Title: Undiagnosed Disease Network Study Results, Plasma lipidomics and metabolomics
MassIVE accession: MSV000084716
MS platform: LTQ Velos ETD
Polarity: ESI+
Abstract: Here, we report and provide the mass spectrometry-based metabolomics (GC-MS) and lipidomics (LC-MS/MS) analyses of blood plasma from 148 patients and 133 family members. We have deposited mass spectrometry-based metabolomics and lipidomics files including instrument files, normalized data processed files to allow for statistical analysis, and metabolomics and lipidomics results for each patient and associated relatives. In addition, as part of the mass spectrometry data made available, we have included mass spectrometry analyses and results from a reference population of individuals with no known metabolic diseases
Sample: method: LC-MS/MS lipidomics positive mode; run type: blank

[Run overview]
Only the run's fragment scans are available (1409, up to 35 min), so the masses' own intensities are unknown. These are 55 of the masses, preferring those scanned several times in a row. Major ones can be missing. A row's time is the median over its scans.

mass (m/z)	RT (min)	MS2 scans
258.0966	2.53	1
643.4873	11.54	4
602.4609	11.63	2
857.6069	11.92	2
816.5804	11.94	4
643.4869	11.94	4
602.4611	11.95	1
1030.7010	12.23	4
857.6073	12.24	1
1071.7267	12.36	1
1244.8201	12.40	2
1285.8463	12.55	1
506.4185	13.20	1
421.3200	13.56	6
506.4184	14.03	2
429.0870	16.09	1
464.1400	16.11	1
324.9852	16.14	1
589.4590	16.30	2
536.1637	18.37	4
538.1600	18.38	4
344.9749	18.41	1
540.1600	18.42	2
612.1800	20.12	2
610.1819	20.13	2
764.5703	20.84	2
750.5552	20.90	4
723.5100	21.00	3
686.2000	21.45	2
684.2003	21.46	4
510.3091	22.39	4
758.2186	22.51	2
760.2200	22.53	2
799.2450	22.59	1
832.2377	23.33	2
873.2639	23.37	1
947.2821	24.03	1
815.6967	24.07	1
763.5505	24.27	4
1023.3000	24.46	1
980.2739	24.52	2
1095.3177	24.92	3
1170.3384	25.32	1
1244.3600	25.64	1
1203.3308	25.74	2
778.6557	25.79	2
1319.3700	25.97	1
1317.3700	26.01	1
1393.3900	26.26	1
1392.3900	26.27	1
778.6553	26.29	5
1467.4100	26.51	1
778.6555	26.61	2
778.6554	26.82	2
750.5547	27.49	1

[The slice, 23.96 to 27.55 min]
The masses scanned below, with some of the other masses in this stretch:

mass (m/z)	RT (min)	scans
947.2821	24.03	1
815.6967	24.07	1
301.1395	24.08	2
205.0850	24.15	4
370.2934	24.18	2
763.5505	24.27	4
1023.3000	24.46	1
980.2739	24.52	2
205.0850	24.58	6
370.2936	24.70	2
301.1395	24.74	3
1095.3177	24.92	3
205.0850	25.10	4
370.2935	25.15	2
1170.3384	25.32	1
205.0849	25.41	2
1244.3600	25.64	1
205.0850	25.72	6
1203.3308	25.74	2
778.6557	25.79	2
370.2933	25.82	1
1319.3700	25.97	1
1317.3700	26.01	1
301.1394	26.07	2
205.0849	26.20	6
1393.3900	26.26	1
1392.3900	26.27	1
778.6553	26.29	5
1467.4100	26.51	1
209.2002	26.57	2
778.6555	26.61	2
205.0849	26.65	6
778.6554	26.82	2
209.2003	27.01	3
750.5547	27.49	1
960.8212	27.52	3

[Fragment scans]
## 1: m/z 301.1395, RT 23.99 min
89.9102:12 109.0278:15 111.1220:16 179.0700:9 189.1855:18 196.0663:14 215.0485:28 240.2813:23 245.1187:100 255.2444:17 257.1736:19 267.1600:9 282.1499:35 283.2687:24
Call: The ion is C16H22NaO4+. Another ion of the same compound would help confirm this.

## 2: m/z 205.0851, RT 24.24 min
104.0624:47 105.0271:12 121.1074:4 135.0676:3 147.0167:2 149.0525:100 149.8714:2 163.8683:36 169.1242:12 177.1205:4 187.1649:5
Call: Ion formula probably C12H13O3+. A better scan would help confirm this. Much of the strong signal is not assigned to this ion.

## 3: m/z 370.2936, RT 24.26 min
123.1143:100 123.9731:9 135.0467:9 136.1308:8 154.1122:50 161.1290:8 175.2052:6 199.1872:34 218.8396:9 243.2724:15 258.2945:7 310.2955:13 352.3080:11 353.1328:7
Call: Ion formula probably C21H40NO4+. Much of the strong signal is not assigned to this ion.

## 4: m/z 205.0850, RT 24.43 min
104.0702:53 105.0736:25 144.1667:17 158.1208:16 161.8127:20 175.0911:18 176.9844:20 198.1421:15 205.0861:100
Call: Ion formula probably C12H13O3+. A better scan would help confirm this.

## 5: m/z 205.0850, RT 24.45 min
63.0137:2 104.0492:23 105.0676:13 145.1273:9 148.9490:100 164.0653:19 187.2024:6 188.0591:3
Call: Ion formula probably C12H13O3+. A better scan would help confirm this. Much of the strong signal is not assigned to this ion.

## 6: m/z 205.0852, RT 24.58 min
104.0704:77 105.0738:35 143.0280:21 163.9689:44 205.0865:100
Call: Ion formula probably C12H13O3+. A better scan would help confirm this.

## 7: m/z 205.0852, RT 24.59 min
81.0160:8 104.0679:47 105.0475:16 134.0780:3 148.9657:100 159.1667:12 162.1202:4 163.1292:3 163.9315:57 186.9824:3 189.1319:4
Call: Ion formula probably C12H13O3+. A better scan would help confirm this. Much of the strong signal is not assigned to this ion.

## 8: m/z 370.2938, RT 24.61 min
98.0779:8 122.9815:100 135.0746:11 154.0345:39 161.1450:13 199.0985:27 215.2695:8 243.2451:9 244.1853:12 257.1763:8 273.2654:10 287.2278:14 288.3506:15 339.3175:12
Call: Ion formula probably C21H40NO4+.

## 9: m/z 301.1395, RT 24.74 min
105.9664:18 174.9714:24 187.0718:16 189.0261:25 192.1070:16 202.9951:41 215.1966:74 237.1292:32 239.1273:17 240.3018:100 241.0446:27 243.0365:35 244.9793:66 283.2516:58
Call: Ion formula probably C16H22NaO4+. A better scan would help confirm this.

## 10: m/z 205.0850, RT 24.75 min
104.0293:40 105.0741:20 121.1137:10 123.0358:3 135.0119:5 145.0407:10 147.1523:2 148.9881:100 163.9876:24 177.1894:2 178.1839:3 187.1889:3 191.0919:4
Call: Ion formula probably C12H13O3+. A better scan would help confirm this. Much of the strong signal is not assigned to this ion.

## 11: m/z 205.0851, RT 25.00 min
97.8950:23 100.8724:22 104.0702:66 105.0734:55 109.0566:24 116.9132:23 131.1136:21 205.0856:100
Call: Ion formula probably C12H13O3+. A better scan would help confirm this.

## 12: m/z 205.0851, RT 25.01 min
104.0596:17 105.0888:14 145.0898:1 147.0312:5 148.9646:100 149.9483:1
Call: Ion formula probably C12H13O3+. A better scan would help confirm this. Much of the strong signal is not assigned to this ion.

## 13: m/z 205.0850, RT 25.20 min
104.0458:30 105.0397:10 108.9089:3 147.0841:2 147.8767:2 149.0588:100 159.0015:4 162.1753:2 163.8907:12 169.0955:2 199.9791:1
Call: Ion formula probably C12H13O3+. (p = 0.59).
Assigned peaks: 149.0588 C9H9O2+

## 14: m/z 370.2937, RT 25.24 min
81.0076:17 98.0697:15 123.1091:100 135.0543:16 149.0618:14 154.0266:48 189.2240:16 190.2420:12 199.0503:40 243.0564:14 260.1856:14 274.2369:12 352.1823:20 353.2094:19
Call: Ion formula probably C21H40NO4+.

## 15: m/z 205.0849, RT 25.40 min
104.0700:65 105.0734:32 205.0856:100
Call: Ion formula probably C12H13O3+. A better scan would help confirm this.

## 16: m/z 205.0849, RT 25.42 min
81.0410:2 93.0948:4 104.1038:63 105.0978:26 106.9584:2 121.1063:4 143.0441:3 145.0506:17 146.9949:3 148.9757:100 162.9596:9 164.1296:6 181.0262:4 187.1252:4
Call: Ion formula probably C12H13O3+. A better scan would help confirm this. Much of the strong signal is not assigned to this ion.

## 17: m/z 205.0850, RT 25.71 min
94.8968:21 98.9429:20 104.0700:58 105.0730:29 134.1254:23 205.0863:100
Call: Ion formula probably C12H13O3+. A better scan would help confirm this.

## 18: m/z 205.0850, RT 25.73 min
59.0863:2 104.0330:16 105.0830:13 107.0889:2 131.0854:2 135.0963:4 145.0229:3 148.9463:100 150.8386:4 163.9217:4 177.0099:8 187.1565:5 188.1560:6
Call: Ion formula probably C12H13O3+. A better scan would help confirm this. Much of the strong signal is not assigned to this ion.

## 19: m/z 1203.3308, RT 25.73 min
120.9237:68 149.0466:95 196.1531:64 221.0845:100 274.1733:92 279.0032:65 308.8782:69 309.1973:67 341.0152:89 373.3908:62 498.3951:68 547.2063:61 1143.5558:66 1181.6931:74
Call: Likely siloxane background ion. A better scan would help confirm this. (p = 0.93)

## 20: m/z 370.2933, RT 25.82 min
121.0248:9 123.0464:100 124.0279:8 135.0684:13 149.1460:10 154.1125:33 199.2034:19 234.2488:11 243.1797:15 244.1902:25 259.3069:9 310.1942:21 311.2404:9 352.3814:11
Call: Ion formula probably C21H40NO4+.

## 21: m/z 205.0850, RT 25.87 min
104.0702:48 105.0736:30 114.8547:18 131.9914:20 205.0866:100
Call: Ion formula probably C12H13O3+. A better scan would help confirm this.

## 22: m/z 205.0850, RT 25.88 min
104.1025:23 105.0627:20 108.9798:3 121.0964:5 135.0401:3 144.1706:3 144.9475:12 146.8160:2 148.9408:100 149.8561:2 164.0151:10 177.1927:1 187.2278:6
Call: Ion formula probably C12H13O3+. A better scan would help confirm this. Much of the strong signal is not assigned to this ion.

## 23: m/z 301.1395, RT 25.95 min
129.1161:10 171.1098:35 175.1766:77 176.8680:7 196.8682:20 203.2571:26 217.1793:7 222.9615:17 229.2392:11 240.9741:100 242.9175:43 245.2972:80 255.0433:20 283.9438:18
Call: Ion formula probably C16H22NaO4+. A better scan would help confirm this.

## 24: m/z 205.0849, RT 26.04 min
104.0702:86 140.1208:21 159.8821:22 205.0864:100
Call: Ion formula probably C12H13O3+. A better scan would help confirm this.

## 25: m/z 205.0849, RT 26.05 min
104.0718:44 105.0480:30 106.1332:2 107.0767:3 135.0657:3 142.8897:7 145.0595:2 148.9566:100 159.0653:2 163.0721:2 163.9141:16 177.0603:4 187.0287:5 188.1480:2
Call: Ion formula probably C12H13O3+. A better scan would help confirm this. Much of the strong signal is not assigned to this ion.

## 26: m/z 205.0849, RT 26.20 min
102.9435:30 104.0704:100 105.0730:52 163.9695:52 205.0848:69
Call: Ion formula probably C12H13O3+. A better scan would help confirm this.

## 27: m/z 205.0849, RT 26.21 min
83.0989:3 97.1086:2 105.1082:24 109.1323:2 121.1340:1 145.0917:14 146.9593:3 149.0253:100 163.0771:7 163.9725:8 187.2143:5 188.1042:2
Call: Ion formula probably C12H13O3+. A better scan would help confirm this. Much of the strong signal is not assigned to this ion.

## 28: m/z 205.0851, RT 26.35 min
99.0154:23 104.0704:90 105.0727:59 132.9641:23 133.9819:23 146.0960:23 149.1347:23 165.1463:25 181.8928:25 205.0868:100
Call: Ion formula probably C12H13O3+. A better scan would help confirm this.

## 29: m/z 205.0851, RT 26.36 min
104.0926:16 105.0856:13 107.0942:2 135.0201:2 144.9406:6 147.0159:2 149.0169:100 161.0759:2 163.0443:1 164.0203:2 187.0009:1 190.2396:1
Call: Ion formula probably C12H13O3+. A better scan would help confirm this. Much of the strong signal is not assigned to this ion.

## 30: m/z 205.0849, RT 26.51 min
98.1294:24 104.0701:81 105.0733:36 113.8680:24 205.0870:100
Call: Ion formula probably C12H13O3+. A better scan would help confirm this.

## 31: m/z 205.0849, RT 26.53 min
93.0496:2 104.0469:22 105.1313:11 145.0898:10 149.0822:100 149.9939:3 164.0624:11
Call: Ion formula probably C12H13O3+. A better scan would help confirm this. Much of the strong signal is not assigned to this ion.

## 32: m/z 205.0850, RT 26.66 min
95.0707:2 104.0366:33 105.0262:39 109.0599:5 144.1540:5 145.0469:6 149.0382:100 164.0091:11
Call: Ion formula probably C12H13O3+. A better scan would help confirm this.

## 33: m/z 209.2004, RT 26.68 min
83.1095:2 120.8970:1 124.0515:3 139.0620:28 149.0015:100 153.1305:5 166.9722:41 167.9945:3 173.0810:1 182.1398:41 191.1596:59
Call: Ion formula probably C13H25N2+. A better scan would help confirm this. Much of the strong signal is not assigned to this ion.

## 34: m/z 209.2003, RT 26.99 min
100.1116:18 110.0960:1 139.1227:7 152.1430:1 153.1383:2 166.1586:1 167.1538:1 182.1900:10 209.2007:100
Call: Ion C13H25N2+, likely [M+H]+ of C13H24N2; structure open. (p = 0.82).
Assigned peaks: 209.2007 C13H25N2+ precursor | 182.1900 C12H24N+ | 166.1586 C11H20N+ | 153.1383 C9H17N2+ | 152.1430 C10H18N+ | 139.1227 C8H15N2+ | 100.1116 C6H14N+

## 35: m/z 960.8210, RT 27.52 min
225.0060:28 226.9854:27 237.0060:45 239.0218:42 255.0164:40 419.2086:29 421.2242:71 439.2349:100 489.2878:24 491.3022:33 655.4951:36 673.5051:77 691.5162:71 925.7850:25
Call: Mass differences fit H2O + NH3 to 925.7850.

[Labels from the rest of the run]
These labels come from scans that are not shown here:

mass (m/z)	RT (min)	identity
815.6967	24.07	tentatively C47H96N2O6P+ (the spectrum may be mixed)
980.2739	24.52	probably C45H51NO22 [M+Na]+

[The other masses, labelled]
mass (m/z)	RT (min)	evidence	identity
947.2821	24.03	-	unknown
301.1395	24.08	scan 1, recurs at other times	probably C16H22NaO4+ (perhaps background, or a peak's tail)
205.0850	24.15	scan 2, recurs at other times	tentatively C12H13O3+ (the spectrum may be mixed) (perhaps background, or a peak's tail)
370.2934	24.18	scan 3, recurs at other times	tentatively C21H40NO4+ (the spectrum may be mixed) (perhaps background, or a peak's tail)
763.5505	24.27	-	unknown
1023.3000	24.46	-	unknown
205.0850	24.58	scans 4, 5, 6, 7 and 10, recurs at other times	tentatively C12H13O3+ (perhaps background, or a peak's tail)
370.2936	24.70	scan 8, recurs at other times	tentatively C21H40NO4+ (perhaps background, or a peak's tail)
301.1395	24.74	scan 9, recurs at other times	tentatively C16H22NaO4+ (perhaps background, or a peak's tail)
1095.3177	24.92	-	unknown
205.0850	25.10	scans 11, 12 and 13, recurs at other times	tentatively C12H13O3+ (perhaps background, or a peak's tail)
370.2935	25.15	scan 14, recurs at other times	tentatively C21H40NO4+ (perhaps background, or a peak's tail)
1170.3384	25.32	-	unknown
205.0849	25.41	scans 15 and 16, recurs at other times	tentatively C12H13O3+ (perhaps background, or a peak's tail)
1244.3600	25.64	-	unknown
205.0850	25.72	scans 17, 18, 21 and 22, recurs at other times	tentatively C12H13O3+ (perhaps background, or a peak's tail)
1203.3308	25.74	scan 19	probably a siloxane background ion
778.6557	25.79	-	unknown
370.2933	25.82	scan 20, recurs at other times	tentatively C21H40NO4+ (perhaps background, or a peak's tail)
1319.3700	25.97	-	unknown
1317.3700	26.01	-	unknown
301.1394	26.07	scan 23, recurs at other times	tentatively C16H22NaO4+ (perhaps background, or a peak's tail)
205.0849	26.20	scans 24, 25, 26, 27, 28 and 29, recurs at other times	tentatively C12H13O3+ (perhaps background, or a peak's tail)
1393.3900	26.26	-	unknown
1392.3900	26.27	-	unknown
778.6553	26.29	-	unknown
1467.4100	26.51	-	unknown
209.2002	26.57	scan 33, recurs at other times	tentatively C13H25N2+ (the spectrum may be mixed) (perhaps background, or a peak's tail)
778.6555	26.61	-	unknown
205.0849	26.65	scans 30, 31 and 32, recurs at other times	tentatively C12H13O3+ (perhaps background, or a peak's tail)
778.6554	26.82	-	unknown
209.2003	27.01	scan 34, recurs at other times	probably C13H24N2 [M+H]+ (perhaps background, or a peak's tail)
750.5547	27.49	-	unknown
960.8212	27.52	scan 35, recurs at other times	unknown (perhaps background, or a peak's tail)